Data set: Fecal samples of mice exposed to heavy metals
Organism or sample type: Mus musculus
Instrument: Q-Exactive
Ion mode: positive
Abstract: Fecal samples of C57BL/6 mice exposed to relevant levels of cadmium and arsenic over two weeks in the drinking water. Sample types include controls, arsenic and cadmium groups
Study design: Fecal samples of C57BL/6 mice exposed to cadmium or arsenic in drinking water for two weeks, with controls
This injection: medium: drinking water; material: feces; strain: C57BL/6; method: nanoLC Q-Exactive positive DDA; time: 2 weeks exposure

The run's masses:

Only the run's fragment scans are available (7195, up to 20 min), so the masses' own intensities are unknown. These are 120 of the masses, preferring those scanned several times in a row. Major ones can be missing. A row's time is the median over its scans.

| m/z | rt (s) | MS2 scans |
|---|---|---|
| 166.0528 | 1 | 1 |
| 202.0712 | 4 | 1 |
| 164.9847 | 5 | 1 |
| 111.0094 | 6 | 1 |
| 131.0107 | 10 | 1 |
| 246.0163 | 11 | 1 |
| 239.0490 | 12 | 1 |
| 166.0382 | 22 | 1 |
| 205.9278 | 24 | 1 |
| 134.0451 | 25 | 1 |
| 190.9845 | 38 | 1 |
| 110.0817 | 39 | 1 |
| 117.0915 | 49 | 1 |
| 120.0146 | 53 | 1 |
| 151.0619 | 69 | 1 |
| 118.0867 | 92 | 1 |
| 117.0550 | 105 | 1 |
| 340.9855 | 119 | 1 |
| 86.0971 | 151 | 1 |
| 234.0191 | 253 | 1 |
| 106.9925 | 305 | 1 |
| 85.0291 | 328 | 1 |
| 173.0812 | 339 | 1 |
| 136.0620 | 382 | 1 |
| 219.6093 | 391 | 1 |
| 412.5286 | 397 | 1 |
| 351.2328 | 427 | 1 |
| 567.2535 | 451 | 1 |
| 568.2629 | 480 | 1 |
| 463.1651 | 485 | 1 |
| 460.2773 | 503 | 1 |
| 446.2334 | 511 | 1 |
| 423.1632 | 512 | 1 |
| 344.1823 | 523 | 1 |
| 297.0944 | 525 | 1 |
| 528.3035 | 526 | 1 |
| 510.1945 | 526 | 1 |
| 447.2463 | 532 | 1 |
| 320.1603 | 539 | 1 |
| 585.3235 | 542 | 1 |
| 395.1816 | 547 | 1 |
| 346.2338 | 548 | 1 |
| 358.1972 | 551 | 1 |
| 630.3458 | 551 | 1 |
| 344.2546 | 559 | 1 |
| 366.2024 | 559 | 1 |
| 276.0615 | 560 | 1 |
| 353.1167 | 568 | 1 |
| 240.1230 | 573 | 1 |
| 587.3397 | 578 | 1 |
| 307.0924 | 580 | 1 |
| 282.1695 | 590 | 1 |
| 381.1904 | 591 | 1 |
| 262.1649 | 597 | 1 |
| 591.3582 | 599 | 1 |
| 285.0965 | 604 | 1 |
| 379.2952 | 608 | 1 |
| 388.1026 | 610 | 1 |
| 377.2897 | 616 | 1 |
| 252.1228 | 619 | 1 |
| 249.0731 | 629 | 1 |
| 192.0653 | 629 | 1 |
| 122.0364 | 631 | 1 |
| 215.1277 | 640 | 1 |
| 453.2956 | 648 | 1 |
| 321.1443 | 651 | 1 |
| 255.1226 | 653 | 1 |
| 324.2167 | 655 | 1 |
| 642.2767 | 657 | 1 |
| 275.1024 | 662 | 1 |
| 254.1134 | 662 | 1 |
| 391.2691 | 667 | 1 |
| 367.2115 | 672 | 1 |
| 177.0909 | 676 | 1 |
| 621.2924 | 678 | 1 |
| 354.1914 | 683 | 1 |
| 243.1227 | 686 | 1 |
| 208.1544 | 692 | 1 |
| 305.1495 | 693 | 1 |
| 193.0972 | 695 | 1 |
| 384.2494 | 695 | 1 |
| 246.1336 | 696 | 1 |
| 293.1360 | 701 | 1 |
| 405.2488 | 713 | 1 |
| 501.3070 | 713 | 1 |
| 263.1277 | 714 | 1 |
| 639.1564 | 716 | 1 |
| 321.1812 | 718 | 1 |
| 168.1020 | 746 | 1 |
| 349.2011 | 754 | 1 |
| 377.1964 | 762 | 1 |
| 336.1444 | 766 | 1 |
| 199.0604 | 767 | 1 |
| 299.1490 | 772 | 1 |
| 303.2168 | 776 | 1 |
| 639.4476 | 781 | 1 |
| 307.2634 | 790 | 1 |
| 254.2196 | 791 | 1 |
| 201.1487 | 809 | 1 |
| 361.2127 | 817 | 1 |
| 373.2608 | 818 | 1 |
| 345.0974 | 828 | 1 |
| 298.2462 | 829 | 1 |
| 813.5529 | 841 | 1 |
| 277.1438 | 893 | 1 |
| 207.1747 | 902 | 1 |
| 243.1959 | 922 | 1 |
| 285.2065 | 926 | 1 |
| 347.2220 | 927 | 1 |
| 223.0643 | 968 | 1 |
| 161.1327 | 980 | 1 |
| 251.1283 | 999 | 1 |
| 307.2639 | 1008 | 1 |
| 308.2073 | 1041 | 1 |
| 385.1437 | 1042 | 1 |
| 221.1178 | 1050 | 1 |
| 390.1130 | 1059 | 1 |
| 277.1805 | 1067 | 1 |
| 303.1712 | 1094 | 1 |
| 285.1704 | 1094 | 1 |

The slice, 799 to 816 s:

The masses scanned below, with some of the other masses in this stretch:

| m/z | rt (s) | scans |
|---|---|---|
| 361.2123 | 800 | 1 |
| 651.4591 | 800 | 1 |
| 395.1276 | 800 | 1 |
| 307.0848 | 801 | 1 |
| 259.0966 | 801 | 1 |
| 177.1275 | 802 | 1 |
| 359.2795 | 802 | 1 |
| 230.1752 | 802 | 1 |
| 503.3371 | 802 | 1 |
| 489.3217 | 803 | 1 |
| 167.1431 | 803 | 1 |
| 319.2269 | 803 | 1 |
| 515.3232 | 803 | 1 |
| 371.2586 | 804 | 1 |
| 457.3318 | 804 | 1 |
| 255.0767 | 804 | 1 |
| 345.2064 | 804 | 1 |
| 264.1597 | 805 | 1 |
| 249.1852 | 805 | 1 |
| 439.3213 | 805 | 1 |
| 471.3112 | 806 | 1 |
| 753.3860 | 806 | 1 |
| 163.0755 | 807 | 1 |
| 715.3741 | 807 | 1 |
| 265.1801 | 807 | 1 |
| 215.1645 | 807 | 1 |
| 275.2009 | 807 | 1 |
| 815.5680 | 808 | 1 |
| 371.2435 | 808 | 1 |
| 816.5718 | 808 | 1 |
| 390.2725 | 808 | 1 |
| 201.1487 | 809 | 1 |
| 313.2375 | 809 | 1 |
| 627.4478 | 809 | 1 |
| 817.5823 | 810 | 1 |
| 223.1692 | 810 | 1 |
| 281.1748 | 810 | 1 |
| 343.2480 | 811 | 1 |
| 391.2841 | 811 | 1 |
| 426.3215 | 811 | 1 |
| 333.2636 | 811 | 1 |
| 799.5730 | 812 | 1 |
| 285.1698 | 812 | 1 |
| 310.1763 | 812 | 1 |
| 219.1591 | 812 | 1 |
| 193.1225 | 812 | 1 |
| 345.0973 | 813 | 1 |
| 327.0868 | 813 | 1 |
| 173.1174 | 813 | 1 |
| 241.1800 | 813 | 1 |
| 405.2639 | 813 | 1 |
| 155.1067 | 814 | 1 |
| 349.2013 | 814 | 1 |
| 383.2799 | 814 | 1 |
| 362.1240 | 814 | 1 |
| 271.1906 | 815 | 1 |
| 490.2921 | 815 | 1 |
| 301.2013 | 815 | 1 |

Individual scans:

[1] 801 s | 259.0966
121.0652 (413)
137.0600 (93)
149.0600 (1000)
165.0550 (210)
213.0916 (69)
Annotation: C15H14O4, seen as [M+H]+; assigned to O-Desmethylangolensin, CC(C(=O)c1ccc(O)cc1O)c1ccc(O)cc1.
Annotated peaks:
  m/z 121.0652 C8H9O+ from *C(C)c1ccc(O)cc1
  m/z 137.0600 C8H9O2+
  m/z 149.0600 C9H9O2+ from *C(=O)C(C)c1ccc(O)cc1
  m/z 165.0550 C9H9O3+ from *C(C)C(=O)c1ccc(O)cc1O
  m/z 213.0916 C14H13O2+ (CH2O2 lost)
Chance of each structure for C15H14O4 [M+H]+:
  O-Desmethylangolensin, CC(C(=O)c1ccc(O)cc1O)c1ccc(O)cc1 0.97
  not listed 0.03

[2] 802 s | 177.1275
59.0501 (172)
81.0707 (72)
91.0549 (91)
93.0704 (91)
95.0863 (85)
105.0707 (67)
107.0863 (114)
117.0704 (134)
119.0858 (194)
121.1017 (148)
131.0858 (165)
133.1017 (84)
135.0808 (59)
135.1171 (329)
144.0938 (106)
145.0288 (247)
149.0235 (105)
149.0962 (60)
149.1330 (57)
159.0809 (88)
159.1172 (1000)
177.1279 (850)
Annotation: Ion formula C12H17O+; adduct and structure open.
Annotated peaks:
  m/z 59.0501 C3H7O+
  m/z 81.0707 C6H9+ (C6H8O lost)
  m/z 91.0549 C7H7+ (C5H10O lost)
  m/z 93.0704 C7H9+ (C5H8O lost)
  m/z 95.0863 C7H11+ (C5H6O lost)
  m/z 105.0707 C8H9+ (C4H8O lost)
  m/z 107.0863 C8H11+ (C4H6O lost)
  m/z 117.0704 C9H9+ (C3H8O lost)
  m/z 119.0858 C9H11+ (C3H6O lost)
  m/z 121.1017 C9H13+ (C3H4O lost)
  m/z 131.0858 C10H11+ (C2H6O lost)
  m/z 133.1017 C10H13+ (C2H4O lost)
  m/z 135.0808 C9H11O+ (C3H6 lost)
  m/z 135.1171 C10H15+ (C2H2O lost)
  m/z 144.0938 C11H12+•
  m/z 149.0962 C10H13O+ (C2H4 lost)
  m/z 149.1330 C11H17+ (CO lost)
  m/z 159.1172 C12H15+ (H2O lost)
  m/z 177.1279 precursor

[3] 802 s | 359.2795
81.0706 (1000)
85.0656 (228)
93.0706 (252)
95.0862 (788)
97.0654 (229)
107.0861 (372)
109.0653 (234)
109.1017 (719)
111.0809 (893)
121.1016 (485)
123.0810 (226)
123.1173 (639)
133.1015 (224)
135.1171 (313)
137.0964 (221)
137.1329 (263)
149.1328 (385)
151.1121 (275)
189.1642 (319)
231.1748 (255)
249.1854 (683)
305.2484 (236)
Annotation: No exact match. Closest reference: FA 18:1;O2 ([M+H]+ 315.2530), shifted by +44.0262 (+C2H4O). That gives C20H38O5 ([M+H]+). The formula is firmer than the structure.
Annotated peaks:
  m/z 81.0706 C6H9+
  m/z 85.0656 C5H9O+
  m/z 93.0706 C7H9+
  m/z 95.0862 C7H11+
  m/z 97.0654 C6H9O+
  m/z 107.0861 C8H11+
  m/z 109.1017 C8H13+
  m/z 111.0809 C7H11O+
  m/z 121.1016 C9H13+
  m/z 123.0810 C8H11O+
  m/z 123.1173 C9H15+
  m/z 135.1171 C10H15+
  m/z 137.0964 C9H13O+
  m/z 137.1329 C10H17+
  m/z 149.1328 C11H17+
  m/z 151.1121 C10H15O+
  m/z 305.2484 C20H33O2+ (3 H2O lost)

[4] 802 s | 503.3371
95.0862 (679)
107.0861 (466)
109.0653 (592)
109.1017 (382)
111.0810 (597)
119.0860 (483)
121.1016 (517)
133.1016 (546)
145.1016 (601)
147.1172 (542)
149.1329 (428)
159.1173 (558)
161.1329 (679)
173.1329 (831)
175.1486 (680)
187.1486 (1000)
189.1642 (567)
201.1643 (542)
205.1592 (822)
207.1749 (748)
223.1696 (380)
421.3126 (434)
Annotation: Formula C30H46O6, ion [M+H]+. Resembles ilexgeninA (CC1CCC2(C(=O)O)CCC3(C)C(=CCC4C5(C)CCC(O)C(C)(C(=O)O)C5CCC43C)C2C1(C)O) but not peak for peak; possibly an isomer.
Annotated peaks:
  m/z 95.0862 C7H11+
  m/z 107.0861 C8H11+
  m/z 109.1017 C8H13+
  m/z 119.0860 C9H11+
  m/z 121.1016 C9H13+
  m/z 133.1016 C10H13+
  m/z 145.1016 C11H13+
  m/z 147.1172 C11H15+
  m/z 149.1329 C11H17+
  m/z 159.1173 C12H15+
  m/z 161.1329 C12H17+
  m/z 173.1329 C13H17+
  m/z 175.1486 C13H19+
  m/z 187.1486 C14H19+
  m/z 189.1642 C14H21+
  m/z 201.1643 C15H21+
  m/z 421.3126 C29H41O2+

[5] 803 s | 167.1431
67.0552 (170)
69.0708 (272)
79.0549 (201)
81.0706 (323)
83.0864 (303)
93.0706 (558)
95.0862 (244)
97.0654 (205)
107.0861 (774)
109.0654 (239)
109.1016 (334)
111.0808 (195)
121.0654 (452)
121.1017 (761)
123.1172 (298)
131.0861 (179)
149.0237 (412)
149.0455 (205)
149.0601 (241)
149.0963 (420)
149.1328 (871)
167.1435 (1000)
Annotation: Ion formula C11H19O+; adduct and structure open.
Annotated peaks:
  m/z 67.0552 C5H7+
  m/z 69.0708 C5H9+ (C6H10O lost)
  m/z 79.0549 C6H7+ (C5H12O lost)
  m/z 81.0706 C6H9+ (C5H10O lost)
  m/z 83.0864 C6H11+ (C5H8O lost)
  m/z 93.0706 C7H9+ (C4H10O lost)
  m/z 95.0862 C7H11+ (C4H8O lost)
  m/z 97.0654 C6H9O+ (C5H10 lost)
  m/z 107.0861 C8H11+ (C3H8O lost)
  m/z 109.0654 C7H9O+ (C4H10 lost)
  m/z 109.1016 C8H13+ (C3H6O lost)
  m/z 111.0808 C7H11O+ (C4H8 lost)
  m/z 121.1017 C9H13+ (C2H6O lost)
  m/z 123.1172 C9H15+ (C2H4O lost)
  m/z 149.1328 C11H17+ (H2O lost)
  m/z 167.1435 precursor

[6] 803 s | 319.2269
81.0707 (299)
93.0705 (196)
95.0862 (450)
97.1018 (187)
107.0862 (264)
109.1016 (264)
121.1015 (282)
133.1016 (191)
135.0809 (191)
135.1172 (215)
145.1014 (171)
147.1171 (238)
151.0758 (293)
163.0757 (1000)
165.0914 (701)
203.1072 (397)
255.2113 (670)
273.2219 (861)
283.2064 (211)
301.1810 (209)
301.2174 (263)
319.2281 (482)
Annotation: Ion formula C20H31O3+; adduct and structure open.
Annotated peaks:
  m/z 81.0707 C6H9+
  m/z 93.0705 C7H9+
  m/z 95.0862 C7H11+
  m/z 97.1018 C7H13+
  m/z 107.0862 C8H11+
  m/z 109.1016 C8H13+
  m/z 121.1015 C9H13+
  m/z 133.1016 C10H13+
  m/z 135.0809 C9H11O+
  m/z 135.1172 C10H15+
  m/z 145.1014 C11H13+
  m/z 147.1171 C11H15+
  m/z 151.0758 C9H11O2+
  m/z 163.0757 C10H11O2+
  m/z 165.0914 C10H13O2+
  m/z 203.1072 C13H15O2+
  m/z 255.2113 C19H27+ (CH2O2 + H2O lost)
  m/z 273.2219 C19H29O+ (CH2O2 lost)
  m/z 283.2064 C20H27O+ (2 H2O lost)
  m/z 301.2174 C20H29O2+ (H2O lost)
  m/z 319.2281 precursor

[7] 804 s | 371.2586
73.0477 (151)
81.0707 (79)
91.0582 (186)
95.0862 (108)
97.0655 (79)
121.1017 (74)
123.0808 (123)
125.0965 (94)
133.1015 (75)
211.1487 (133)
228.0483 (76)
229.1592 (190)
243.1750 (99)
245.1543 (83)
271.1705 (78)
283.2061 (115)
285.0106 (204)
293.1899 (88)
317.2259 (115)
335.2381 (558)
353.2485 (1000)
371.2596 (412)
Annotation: Ion formula C24H35O3+; adduct and structure open. Class: Steroids and steroid derivatives.
Annotated peaks:
  m/z 81.0707 C6H9+
  m/z 95.0862 C7H11+
  m/z 97.0655 C6H9O+
  m/z 121.1017 C9H13+
  m/z 123.0808 C8H11O+
  m/z 125.0965 C8H13O+
  m/z 133.1015 C10H13+
  m/z 211.1487 C16H19+
  m/z 229.1592 C16H21O+
  m/z 243.1750 C17H23O+
  m/z 245.1543 C16H21O2+
  m/z 271.1705 C18H23O2+
  m/z 283.2061 C20H27O+ (C4H8O2 lost)
  m/z 293.1899 C21H25O+
  m/z 317.2259 C24H29+ (3 H2O lost)
  m/z 335.2381 C24H31O+ (2 H2O lost)
  m/z 353.2485 C24H33O2+ (H2O lost)
  m/z 371.2596 precursor

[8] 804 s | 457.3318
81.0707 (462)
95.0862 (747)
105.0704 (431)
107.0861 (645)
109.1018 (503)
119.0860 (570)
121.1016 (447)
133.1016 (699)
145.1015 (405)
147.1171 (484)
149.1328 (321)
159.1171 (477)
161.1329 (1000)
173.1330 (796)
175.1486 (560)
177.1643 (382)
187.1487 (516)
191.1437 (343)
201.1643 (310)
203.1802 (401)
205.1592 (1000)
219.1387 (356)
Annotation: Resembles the [M+H]+ spectrum of 3-Hydroxy-11-ursen-28,13-olide (CC1CCC23CCC4(C)C5(C)CCC6C(C)(C)C(O)CCC6(C)C5C=CC4(OC2=O)C3C1C, m/z 455.3520); the precursor differs by +O -CH2. Ion C29H45O4+, neutral C29H44O4. The link is tentative.
Annotated peaks:
  m/z 81.0707 C6H9+
  m/z 95.0862 C7H11+
  m/z 105.0704 C8H9+
  m/z 107.0861 C8H11+
  m/z 109.1018 C8H13+
  m/z 119.0860 C9H11+
  m/z 121.1016 C9H13+
  m/z 133.1016 C10H13+
  m/z 145.1015 C11H13+
  m/z 147.1171 C11H15+
  m/z 149.1328 C11H17+
  m/z 159.1171 C12H15+
  m/z 161.1329 C12H17+
  m/z 173.1330 C13H17+
  m/z 175.1486 C13H19+
  m/z 177.1643 C13H21+
  m/z 187.1487 C14H19+
  m/z 191.1437 C13H19O+
  m/z 201.1643 C15H21+
  m/z 203.1802 C15H23+
  m/z 205.1592 C14H21O+

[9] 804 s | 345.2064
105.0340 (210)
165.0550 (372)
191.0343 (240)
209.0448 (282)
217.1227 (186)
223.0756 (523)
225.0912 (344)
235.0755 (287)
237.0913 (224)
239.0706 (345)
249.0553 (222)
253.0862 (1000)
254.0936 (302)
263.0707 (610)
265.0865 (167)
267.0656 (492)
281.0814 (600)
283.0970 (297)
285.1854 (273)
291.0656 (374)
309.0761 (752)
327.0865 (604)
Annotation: Best ion formula, uncertain: C21H29O4+. Some main peaks are unassigned, so the spectrum may be mixed.

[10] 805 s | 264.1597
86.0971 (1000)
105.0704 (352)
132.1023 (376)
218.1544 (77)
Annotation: Likely formula C15H21NO3 ([M+H]+, ion C15H22NO3+). Class: Carboxylic acids and derivatives.
Annotated peaks:
  m/z 86.0971 C5H12N+
  m/z 105.0704 C8H9+
  m/z 132.1023 C6H14NO2+
  m/z 218.1544 C14H20NO+ (CH2O2 lost)

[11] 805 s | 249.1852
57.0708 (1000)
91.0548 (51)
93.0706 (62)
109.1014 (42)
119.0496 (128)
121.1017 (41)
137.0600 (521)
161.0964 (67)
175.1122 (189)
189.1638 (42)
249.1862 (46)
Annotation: Ion formula C16H25O2+; adduct and structure open.
Annotated peaks:
  m/z 57.0708 C4H9+
  m/z 91.0548 C7H7+
  m/z 93.0706 C7H9+
  m/z 109.1014 C8H13+
  m/z 119.0496 C8H7O+
  m/z 121.1017 C9H13+
  m/z 137.0600 C8H9O2+
  m/z 161.0964 C11H13O+ (C5H12O lost)
  m/z 175.1122 C12H15O+ (C4H10O lost)
  m/z 189.1638 C14H21+ (C2H4O2 lost)
  m/z 249.1862 precursor

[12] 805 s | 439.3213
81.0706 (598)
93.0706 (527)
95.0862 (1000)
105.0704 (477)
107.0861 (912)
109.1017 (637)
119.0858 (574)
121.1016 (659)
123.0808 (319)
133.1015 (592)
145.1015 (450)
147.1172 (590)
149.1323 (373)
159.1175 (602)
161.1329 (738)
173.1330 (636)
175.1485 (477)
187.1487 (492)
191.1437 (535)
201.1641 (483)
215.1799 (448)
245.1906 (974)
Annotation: Elutes with scan 8, and the two masses fit one molecule, C29H44O4, as [M+H]+ there and [M+H-H2O]+ here. The ion is then C29H43O3+.
Annotated peaks:
  m/z 81.0706 C6H9+
  m/z 93.0706 C7H9+
  m/z 95.0862 C7H11+
  m/z 105.0704 C8H9+
  m/z 107.0861 C8H11+
  m/z 109.1017 C8H13+
  m/z 119.0858 C9H11+
  m/z 121.1016 C9H13+
  m/z 123.0808 C8H11O+
  m/z 133.1015 C10H13+
  m/z 145.1015 C11H13+
  m/z 147.1172 C11H15+
  m/z 149.1323 C11H17+
  m/z 159.1175 C12H15+
  m/z 161.1329 C12H17+
  m/z 173.1330 C13H17+
  m/z 175.1485 C13H19+
  m/z 187.1487 C14H19+
  m/z 191.1437 C13H19O+
  m/z 201.1641 C15H21+
  m/z 215.1799 C16H23+
  m/z 245.1906 C17H25O+

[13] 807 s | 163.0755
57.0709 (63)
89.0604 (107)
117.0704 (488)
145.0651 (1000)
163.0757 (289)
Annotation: Ion formula C10H11O2+; adduct and structure open.
Annotated peaks:
  m/z 117.0704 C9H9+ (CH2O2 lost)
  m/z 145.0651 C10H9O+ (H2O lost)
  m/z 163.0757 precursor

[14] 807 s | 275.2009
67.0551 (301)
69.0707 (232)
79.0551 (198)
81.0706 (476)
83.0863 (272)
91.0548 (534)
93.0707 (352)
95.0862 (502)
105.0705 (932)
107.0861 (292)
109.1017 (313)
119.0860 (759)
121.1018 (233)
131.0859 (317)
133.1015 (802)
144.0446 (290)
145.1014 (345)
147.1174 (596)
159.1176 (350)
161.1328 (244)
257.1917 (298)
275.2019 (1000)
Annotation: Ion formula C18H27O2+; adduct and structure open. Class: Fatty Acyls.
Annotated peaks:
  m/z 67.0551 C5H7+
  m/z 69.0707 C5H9+
  m/z 79.0551 C6H7+
  m/z 81.0706 C6H9+
  m/z 83.0863 C6H11+
  m/z 91.0548 C7H7+
  m/z 93.0707 C7H9+
  m/z 95.0862 C7H11+
  m/z 105.0705 C8H9+
  m/z 107.0861 C8H11+
  m/z 109.1017 C8H13+
  m/z 119.0860 C9H11+
  m/z 121.1018 C9H13+
  m/z 131.0859 C10H11+
  m/z 133.1015 C10H13+
  m/z 145.1014 C11H13+
  m/z 147.1174 C11H15+
  m/z 159.1176 C12H15+
  m/z 161.1328 C12H17+
  m/z 257.1917 C18H25O+ (H2O lost)
  m/z 275.2019 precursor

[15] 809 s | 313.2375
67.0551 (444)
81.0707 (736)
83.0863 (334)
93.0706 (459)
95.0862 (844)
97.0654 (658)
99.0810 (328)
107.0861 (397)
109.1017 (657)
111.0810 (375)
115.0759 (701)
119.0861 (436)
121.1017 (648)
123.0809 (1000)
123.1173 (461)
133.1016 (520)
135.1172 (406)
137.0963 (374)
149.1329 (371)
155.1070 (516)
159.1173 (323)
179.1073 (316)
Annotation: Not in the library, but it fragments like FA 18:3;O offset by +18.0106 = +H2O. Ion formula C18H33O4+. The formula is firmer than the structure.
Annotated peaks:
  m/z 67.0551 C5H7+
  m/z 81.0707 C6H9+
  m/z 83.0863 C6H11+
  m/z 93.0706 C7H9+
  m/z 95.0862 C7H11+
  m/z 97.0654 C6H9O+
  m/z 99.0810 C6H11O+
  m/z 107.0861 C8H11+
  m/z 109.1017 C8H13+
  m/z 111.0810 C7H11O+
  m/z 115.0759 C6H11O2+
  m/z 119.0861 C9H11+
  m/z 121.1017 C9H13+
  m/z 123.0809 C8H11O+
  m/z 123.1173 C9H15+
  m/z 133.1016 C10H13+
  m/z 135.1172 C10H15+
  m/z 137.0963 C9H13O+
  m/z 149.1329 C11H17+
  m/z 155.1070 C9H15O2+
  m/z 159.1173 C12H15+

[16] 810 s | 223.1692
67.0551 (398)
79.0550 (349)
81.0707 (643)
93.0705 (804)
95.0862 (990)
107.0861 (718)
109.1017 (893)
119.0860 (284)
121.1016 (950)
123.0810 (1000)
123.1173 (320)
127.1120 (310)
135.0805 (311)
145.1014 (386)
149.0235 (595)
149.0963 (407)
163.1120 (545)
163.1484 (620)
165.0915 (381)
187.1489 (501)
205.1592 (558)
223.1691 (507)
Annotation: Ion formula C14H23O2+; adduct and structure open.
Annotated peaks:
  m/z 67.0551 C5H7+
  m/z 79.0550 C6H7+
  m/z 81.0707 C6H9+
  m/z 93.0705 C7H9+
  m/z 95.0862 C7H11+
  m/z 107.0861 C8H11+
  m/z 109.1017 C8H13+
  m/z 119.0860 C9H11+
  m/z 121.1016 C9H13+
  m/z 123.0810 C8H11O+
  m/z 123.1173 C9H15+
  m/z 127.1120 C8H15O+ (C6H8O lost)
  m/z 135.0805 C9H11O+ (C5H12O lost)
  m/z 145.1014 C11H13+
  m/z 149.0963 C10H13O+ (C4H10O lost)
  m/z 163.1120 C11H15O+ (C3H8O lost)
  m/z 163.1484 C12H19+ (C2H4O2 lost)
  m/z 165.0915 C10H13O2+ (C4H10 lost)
  m/z 187.1489 C14H19+ (2 H2O lost)
  m/z 205.1592 C14H21O+ (H2O lost)
  m/z 223.1691 precursor

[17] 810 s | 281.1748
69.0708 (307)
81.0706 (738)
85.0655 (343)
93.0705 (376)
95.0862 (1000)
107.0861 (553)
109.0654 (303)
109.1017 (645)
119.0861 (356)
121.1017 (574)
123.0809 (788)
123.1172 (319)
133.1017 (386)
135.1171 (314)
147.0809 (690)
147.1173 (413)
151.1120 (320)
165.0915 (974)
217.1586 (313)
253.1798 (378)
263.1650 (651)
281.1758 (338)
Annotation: Best ion formula, uncertain: C16H25O4+.
Annotated peaks:
  m/z 69.0708 C5H9+
  m/z 81.0706 C6H9+
  m/z 85.0655 C5H9O+
  m/z 93.0705 C7H9+
  m/z 95.0862 C7H11+
  m/z 107.0861 C8H11+
  m/z 109.0654 C7H9O+
  m/z 109.1017 C8H13+
  m/z 119.0861 C9H11+
  m/z 121.1017 C9H13+
  m/z 123.0809 C8H11O+
  m/z 123.1172 C9H15+
  m/z 133.1017 C10H13+
  m/z 135.1171 C10H15+
  m/z 147.0809 C10H11O+
  m/z 147.1173 C11H15+
  m/z 151.1120 C10H15O+
  m/z 165.0915 C10H13O2+
  m/z 217.1586 C15H21O+ (CH2O2 + H2O lost)
  m/z 253.1798 C15H25O3+ (CO lost)
  m/z 263.1650 C16H23O3+ (H2O lost)
  m/z 281.1758 precursor

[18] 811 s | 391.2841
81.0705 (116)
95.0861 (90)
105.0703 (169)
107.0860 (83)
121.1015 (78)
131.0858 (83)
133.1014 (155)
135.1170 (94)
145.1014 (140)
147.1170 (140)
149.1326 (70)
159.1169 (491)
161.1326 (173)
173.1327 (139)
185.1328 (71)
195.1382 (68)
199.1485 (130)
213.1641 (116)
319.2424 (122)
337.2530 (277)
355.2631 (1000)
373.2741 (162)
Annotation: Likely formula C24H38O4 ([M+H]+, ion C24H39O4+).
Annotated peaks:
  m/z 81.0705 C6H9+
  m/z 95.0861 C7H11+
  m/z 105.0703 C8H9+
  m/z 107.0860 C8H11+
  m/z 121.1015 C9H13+
  m/z 131.0858 C10H11+
  m/z 133.1014 C10H13+
  m/z 135.1170 C10H15+
  m/z 145.1014 C11H13+
  m/z 147.1170 C11H15+
  m/z 149.1326 C11H17+
  m/z 159.1169 C12H15+
  m/z 161.1326 C12H17+
  m/z 173.1327 C13H17+
  m/z 185.1328 C14H17+
  m/z 195.1382 C12H19O2+
  m/z 199.1485 C15H19+
  m/z 213.1641 C16H21+
  m/z 319.2424 C24H31+
  m/z 337.2530 C24H33O+ (3 H2O lost)
  m/z 355.2631 C24H35O2+ (2 H2O lost)
  m/z 373.2741 C24H37O3+ (H2O lost)
Chance of each structure for C24H38O4 [M+H]+:
  3beta,6beta-Dihydroxychol-4-en-24-oic Acid, CC(CCC(=O)O)C1CCC2C3CC(O)C4=CC(O)CCC4(C)C3CCC12C 0.06
  3beta,7beta-Dihydroxychol-5-en-24-oic Acid, CC(CCC(=O)O)C1CCC2C3C(O)C=C4CC(O)CCC4(C)C3CCC12C 0.06
  not listed 0.88

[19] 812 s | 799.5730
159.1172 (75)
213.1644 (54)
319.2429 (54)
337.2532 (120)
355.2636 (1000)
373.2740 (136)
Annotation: Ion formula C48H79O9+; adduct and structure open. This ion alone may not settle the call.
Annotated peaks:
  m/z 159.1172 C12H15+
  m/z 213.1644 C16H21+
  m/z 319.2429 C24H31+
  m/z 337.2532 C24H33O+
  m/z 355.2636 C24H35O2+
  m/z 373.2740 C24H37O3+

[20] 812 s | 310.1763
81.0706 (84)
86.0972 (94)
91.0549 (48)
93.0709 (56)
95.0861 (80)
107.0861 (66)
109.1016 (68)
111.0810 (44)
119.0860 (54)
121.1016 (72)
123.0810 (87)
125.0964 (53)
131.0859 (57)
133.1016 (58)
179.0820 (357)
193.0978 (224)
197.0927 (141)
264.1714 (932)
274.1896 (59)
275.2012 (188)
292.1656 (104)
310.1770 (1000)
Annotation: Likely formula C15H23N3O4 ([M+H]+, ion C15H24N3O4+). Class: Carboxylic acids and derivatives.
Annotated peaks:
  m/z 81.0706 C6H9+
  m/z 86.0972 C5H12N+
  m/z 91.0549 C7H7+
  m/z 93.0709 C7H9+
  m/z 95.0861 C7H11+
  m/z 107.0861 C8H11+
  m/z 109.1016 C8H13+
  m/z 111.0810 C7H11O+
  m/z 119.0860 C9H11+
  m/z 121.1016 C9H13+
  m/z 123.0810 C8H11O+
  m/z 125.0964 C8H13O+
  m/z 131.0859 C10H11+
  m/z 133.1016 C10H13+
  m/z 179.0820 C9H11N2O2+
  m/z 193.0978 C10H13N2O2+
  m/z 197.0927 C9H13N2O3+
  m/z 264.1714 C14H22N3O2+ (CH2O2 lost)
  m/z 292.1656 C15H22N3O3+ (H2O lost)
  m/z 310.1770 precursor

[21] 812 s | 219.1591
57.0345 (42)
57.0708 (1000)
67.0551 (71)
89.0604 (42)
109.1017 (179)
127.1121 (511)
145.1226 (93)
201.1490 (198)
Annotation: MG 8:0, C11H22O4, [M+H]+ (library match). Branching and the place of the chain on the backbone are not determined. Belongs to monoacylglycerol.
Annotated peaks:
  m/z 57.0345 C3H5O+
  m/z 57.0708 C4H9+
  m/z 67.0551 C5H7+
  m/z 89.0604 C4H9O2+
  m/z 109.1017 C8H13+
  m/z 127.1121 C8H15O+ (C3H8O3 lost)
  m/z 145.1226 C8H17O2+ (C3H6O2 lost)
  m/z 201.1490 C11H21O3+ (H2O lost)

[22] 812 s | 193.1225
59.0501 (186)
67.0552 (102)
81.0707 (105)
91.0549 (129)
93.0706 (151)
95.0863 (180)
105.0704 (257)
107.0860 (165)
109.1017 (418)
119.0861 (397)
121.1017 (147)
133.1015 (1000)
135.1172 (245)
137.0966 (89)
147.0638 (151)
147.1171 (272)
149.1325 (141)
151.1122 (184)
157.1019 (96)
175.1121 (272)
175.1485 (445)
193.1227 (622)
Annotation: Ion formula C12H17O2+; adduct and structure open.
Annotated peaks:
  m/z 59.0501 C3H7O+
  m/z 67.0552 C5H7+
  m/z 81.0707 C6H9+
  m/z 91.0549 C7H7+
  m/z 93.0706 C7H9+
  m/z 95.0863 C7H11+ (C5H6O2 lost)
  m/z 105.0704 C8H9+ (C4H8O2 lost)
  m/z 107.0860 C8H11+ (C4H6O2 lost)
  m/z 109.1017 C8H13+ (C4H4O2 lost)
  m/z 119.0861 C9H11+ (C3H6O2 lost)
  m/z 121.1017 C9H13+ (C3H4O2 lost)
  m/z 133.1015 C10H13+ (C2H4O2 lost)
  m/z 135.1172 C10H15+ (C2H2O2 lost)
  m/z 137.0966 C9H13O+ (C3H4O lost)
  m/z 147.1171 C11H15+ (CH2O2 lost)
  m/z 149.1325 C11H17+ (CO2 lost)
  m/z 151.1122 C10H15O+ (C2H2O lost)
  m/z 157.1019 C12H13+ (2 H2O lost)
  m/z 175.1121 C12H15O+ (H2O lost)
  m/z 193.1227 precursor

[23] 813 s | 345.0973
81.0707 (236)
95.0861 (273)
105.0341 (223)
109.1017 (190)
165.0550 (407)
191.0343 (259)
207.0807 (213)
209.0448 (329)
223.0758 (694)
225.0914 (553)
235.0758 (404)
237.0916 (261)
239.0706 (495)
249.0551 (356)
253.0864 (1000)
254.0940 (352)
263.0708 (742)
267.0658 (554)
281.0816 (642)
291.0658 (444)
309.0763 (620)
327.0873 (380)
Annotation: Ion formula C18H17O7+; adduct and structure open.
Annotated peaks:
  m/z 81.0707 C6H9+
  m/z 95.0861 C7H11+
  m/z 105.0341 C7H5O+
  m/z 165.0550 C9H9O3+
  m/z 191.0343 C10H7O4+
  m/z 207.0807 C15H11O+
  m/z 209.0448 C10H9O5+
  m/z 223.0758 C15H11O2+
  m/z 225.0914 C15H13O2+
  m/z 235.0758 C16H11O2+
  m/z 237.0916 C16H13O2+
  m/z 239.0706 C15H11O3+
  m/z 249.0551 C16H9O3+
  m/z 253.0864 C16H13O3+ (C2H4O4 lost)
  m/z 254.0940 C16H14O3+•
  m/z 263.0708 C17H11O3+
  m/z 267.0658 C16H11O4+ (C2H6O3 lost)
  m/z 281.0816 C17H13O4+ (CH2O2 + H2O lost)
  m/z 291.0658 C18H11O4+ (3 H2O lost)
  m/z 309.0763 C18H13O5+ (2 H2O lost)
  m/z 327.0873 C18H15O6+ (H2O lost)

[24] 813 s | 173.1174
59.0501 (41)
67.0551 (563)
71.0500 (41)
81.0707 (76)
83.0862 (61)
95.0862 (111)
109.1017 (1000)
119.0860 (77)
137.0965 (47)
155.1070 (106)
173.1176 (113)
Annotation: Likely formula C9H16O3 ([M+H]+, ion C9H17O3+).
Annotated peaks:
  m/z 59.0501 C3H7O+
  m/z 67.0551 C5H7+
  m/z 71.0500 C4H7O+
  m/z 81.0707 C6H9+ (C3H8O3 lost)
  m/z 83.0862 C6H11+ (C3H6O3 lost)
  m/z 95.0862 C7H11+ (C2H6O3 lost)
  m/z 109.1017 C8H13+ (CH2O2 + H2O lost)
  m/z 119.0860 C9H11+ (3 H2O lost)
  m/z 137.0965 C9H13O+ (2 H2O lost)
  m/z 155.1070 C9H15O2+ (H2O lost)
  m/z 173.1176 precursor

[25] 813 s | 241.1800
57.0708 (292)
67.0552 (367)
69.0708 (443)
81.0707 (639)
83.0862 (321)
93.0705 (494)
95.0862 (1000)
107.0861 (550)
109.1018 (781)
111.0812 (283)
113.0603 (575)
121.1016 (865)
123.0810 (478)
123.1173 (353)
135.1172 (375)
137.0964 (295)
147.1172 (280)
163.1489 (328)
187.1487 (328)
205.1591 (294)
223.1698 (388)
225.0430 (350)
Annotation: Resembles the [M+H-H2O]+ spectrum of 8-hydroxy-8-(3-octyloxiran-2-yl)octanoic acid (CCCCCCCCC1OC1C(O)CCCCCCC(=O)O, m/z 297.2424); the precursor differs by -C4H8. That gives C14H25O3+. Treat the relationship as a lead only.
Annotated peaks:
  m/z 57.0708 C4H9+
  m/z 67.0552 C5H7+
  m/z 69.0708 C5H9+
  m/z 81.0707 C6H9+
  m/z 83.0862 C6H11+
  m/z 93.0705 C7H9+
  m/z 95.0862 C7H11+
  m/z 107.0861 C8H11+
  m/z 109.1018 C8H13+
  m/z 111.0812 C7H11O+
  m/z 121.1016 C9H13+
  m/z 123.0810 C8H11O+
  m/z 123.1173 C9H15+
  m/z 135.1172 C10H15+
  m/z 147.1172 C11H15+
  m/z 187.1487 C14H19+ (3 H2O lost)
  m/z 205.1591 C14H21O+ (2 H2O lost)
  m/z 223.1698 C14H23O2+ (H2O lost)

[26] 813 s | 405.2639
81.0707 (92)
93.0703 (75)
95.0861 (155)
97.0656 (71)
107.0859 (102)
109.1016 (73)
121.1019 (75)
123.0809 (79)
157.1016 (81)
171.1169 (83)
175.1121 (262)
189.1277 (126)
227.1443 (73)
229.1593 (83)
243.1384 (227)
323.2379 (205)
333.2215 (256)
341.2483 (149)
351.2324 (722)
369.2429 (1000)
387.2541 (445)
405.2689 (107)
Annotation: Likely formula C24H36O5 ([M+H]+, ion C24H37O5+). Class: Steroids and steroid derivatives.
Annotated peaks:
  m/z 81.0707 C6H9+
  m/z 93.0703 C7H9+
  m/z 95.0861 C7H11+
  m/z 97.0656 C6H9O+
  m/z 107.0859 C8H11+
  m/z 109.1016 C8H13+
  m/z 121.1019 C9H13+
  m/z 123.0809 C8H11O+
  m/z 157.1016 C12H13+
  m/z 171.1169 C13H15+
  m/z 175.1121 C12H15O+
  m/z 189.1277 C13H17O+
  m/z 227.1443 C16H19O+
  m/z 229.1593 C16H21O+
  m/z 243.1384 C16H19O2+
  m/z 323.2379 C23H31O+
  m/z 333.2215 C24H29O+
  m/z 341.2483 C23H33O2+ (CH2O2 + H2O lost)
  m/z 351.2324 C24H31O2+ (3 H2O lost)
  m/z 369.2429 C24H33O3+ (2 H2O lost)
  m/z 387.2541 C24H35O4+ (H2O lost)
  m/z 405.2689 precursor
Chance of each structure for C24H36O5 [M+H]+:
  12alpha-hydroxy-3,7-diketocholanic acid, CC(CCC(=O)O)C1CCC2C3C(=O)CC4CC(=O)CCC4(C)C3CC(O)C12C 0.15
  3alpha,12alpha-Dihydroxy-6-oxo-5beta-chol-7-en-24-oic Acid, CC(CCC(=O)O)C1CCC2C3=CC(=O)C4CC(O)CCC4(C)C3CC(O)C21C 0.09
  6,7-diketolithocholic acid, CC(CCC(=O)O)C1CCC2C3C(=O)C(=O)C4CC(O)CCC4(C)C3CCC12C 0.04
  3alpha-Hydroxy-1,7-dioxo-5beta-cholan-24-oic Acid, CC(CCC(=O)O)C1CCC2C3C(=O)CC4CC(O)CC(=O)C4(C)C3CCC12C 0.04
  2beta,3beta-Dihydroxy-6-oxo-5alpha-chol-7-en-24-oic acid, CC(CCC(=O)O)C1CCC2C3=CC(=O)C4CC(O)C(O)CC4(C)C3CCC21C 0.03
  not listed 0.65

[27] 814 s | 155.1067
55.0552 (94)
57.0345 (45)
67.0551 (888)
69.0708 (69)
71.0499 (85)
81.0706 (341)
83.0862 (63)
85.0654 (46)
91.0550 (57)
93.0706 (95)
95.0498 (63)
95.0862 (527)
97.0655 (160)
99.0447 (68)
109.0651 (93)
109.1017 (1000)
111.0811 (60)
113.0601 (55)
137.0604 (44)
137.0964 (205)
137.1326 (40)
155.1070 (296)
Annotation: Ion formula C9H15O2+; adduct and structure open.
Annotated peaks:
  m/z 55.0552 C4H7+
  m/z 57.0345 C3H5O+ (C6H10O lost)
  m/z 67.0551 C5H7+ (C4H8O2 lost)
  m/z 69.0708 C5H9+ (C4H6O2 lost)
  m/z 71.0499 C4H7O+ (C5H8O lost)
  m/z 81.0706 C6H9+ (C3H6O2 lost)
  m/z 83.0862 C6H11+ (C3H4O2 lost)
  m/z 85.0654 C5H9O+ (C4H6O lost)
  m/z 91.0550 C7H7+
  m/z 93.0706 C7H9+ (C2H6O2 lost)
  m/z 95.0498 C6H7O+ (C3H8O lost)
  m/z 95.0862 C7H11+ (C2H4O2 lost)
  m/z 97.0655 C6H9O+ (C3H6O lost)
  m/z 99.0447 C5H7O2+ (C4H8 lost)
  m/z 109.0651 C7H9O+ (C2H6O lost)
  m/z 109.1017 C8H13+ (CH2O2 lost)
  m/z 111.0811 C7H11O+ (C2H4O lost)
  m/z 113.0601 C6H9O2+ (C3H6 lost)
  m/z 137.0964 C9H13O+ (H2O lost)
  m/z 155.1070 precursor

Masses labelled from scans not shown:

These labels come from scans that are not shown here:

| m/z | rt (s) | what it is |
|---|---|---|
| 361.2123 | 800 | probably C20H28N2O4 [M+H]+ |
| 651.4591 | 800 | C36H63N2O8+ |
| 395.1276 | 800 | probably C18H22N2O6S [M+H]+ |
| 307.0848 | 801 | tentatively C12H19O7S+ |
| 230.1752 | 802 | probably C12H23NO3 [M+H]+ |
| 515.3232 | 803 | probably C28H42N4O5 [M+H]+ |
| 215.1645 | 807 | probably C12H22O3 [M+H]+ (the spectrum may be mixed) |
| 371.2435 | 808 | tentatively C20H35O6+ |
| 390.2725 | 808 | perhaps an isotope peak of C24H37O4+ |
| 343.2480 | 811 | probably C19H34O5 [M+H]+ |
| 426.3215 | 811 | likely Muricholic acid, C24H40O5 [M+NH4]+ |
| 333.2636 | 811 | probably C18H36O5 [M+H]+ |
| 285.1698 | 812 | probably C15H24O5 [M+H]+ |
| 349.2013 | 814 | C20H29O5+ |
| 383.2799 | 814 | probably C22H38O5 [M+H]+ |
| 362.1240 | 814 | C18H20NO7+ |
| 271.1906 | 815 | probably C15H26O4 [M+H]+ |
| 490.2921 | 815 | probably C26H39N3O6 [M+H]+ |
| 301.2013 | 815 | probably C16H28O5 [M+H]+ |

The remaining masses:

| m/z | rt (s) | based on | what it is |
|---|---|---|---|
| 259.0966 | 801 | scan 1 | O-Desmethylangolensin, C15H14O4 [M+H]+ |
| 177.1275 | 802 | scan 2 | C12H17O+ |
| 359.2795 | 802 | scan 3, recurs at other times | probably C20H38O5 [M+H]+ (perhaps background, or a peak's tail) |
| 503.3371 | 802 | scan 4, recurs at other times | tentatively ilexgeninA or an isomer, C30H46O6 [M+H]+ (perhaps background, or a peak's tail) |
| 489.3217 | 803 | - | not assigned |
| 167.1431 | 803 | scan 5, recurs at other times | C11H19O+ (perhaps background, or a peak's tail) |
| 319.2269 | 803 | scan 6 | C20H31O3+ |
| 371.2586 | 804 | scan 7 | C24H35O3+ |
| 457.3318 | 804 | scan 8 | probably C29H44O4 [M+H]+ |
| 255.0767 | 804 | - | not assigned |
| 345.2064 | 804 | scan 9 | tentatively C21H29O4+ (the spectrum may be mixed) |
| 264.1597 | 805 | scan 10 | probably C15H21NO3 [M+H]+ |
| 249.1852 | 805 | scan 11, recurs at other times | C16H25O2+ (perhaps background, or a peak's tail) |
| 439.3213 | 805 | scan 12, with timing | probably [M+H-H2O]+ of the molecule that gives 457.3318 (C29H44O4) |
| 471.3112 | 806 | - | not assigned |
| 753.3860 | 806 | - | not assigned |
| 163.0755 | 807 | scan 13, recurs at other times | C10H11O2+ (perhaps background, or a peak's tail) |
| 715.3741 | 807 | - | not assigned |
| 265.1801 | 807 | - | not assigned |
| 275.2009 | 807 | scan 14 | C18H27O2+ |
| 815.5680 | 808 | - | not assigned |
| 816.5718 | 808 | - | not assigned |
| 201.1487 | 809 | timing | probably [M+H-H2O]+ of the molecule that gives 219.1591 (putatively MG 8:0) |
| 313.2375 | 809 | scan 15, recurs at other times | C18H33O4+ (perhaps background, or a peak's tail) |
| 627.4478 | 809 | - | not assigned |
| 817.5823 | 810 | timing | probably [2M+H]+ of the molecule that gives 426.3215 (likely Muricholic acid) |
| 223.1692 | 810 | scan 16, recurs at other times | C14H23O2+ (perhaps background, or a peak's tail) |
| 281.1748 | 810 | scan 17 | tentatively C16H25O4+ |
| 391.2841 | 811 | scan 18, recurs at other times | probably C24H38O4 [M+H]+ (perhaps background, or a peak's tail) |
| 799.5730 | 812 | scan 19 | probably C48H79O9+ |
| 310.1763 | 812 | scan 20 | probably C15H23N3O4 [M+H]+ |
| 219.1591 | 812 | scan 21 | putatively MG 8:0, C11H22O4 [M+H]+ |
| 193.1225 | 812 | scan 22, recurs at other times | C12H17O2+ (perhaps background, or a peak's tail) |
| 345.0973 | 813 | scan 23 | C18H17O7+ |
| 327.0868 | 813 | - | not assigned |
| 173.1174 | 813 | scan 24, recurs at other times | probably C9H16O3 [M+H]+ (perhaps background, or a peak's tail) |
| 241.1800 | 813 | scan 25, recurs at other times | C14H25O3+ (perhaps background, or a peak's tail) |
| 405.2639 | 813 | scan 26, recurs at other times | probably C24H36O5 [M+H]+ (perhaps background, or a peak's tail) |
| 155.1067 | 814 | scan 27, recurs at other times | C9H15O2+ (perhaps background, or a peak's tail) |

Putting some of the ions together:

- At 804 s, 2 masses probably come from one molecule, C29H44O4: 457.3318 [M+H]+ and 439.3213 [M+H-H2O]+.
- At 811 s, 2 masses probably come from one molecule, likely Muricholic acid (C24H40O5): 426.3215 [M+NH4]+ and 817.5823 [2M+H]+.
- At 812 s, 2 masses probably come from one molecule, putatively MG 8:0 (C11H22O4): 219.1591 [M+H]+ and 201.1487 [M+H-H2O]+.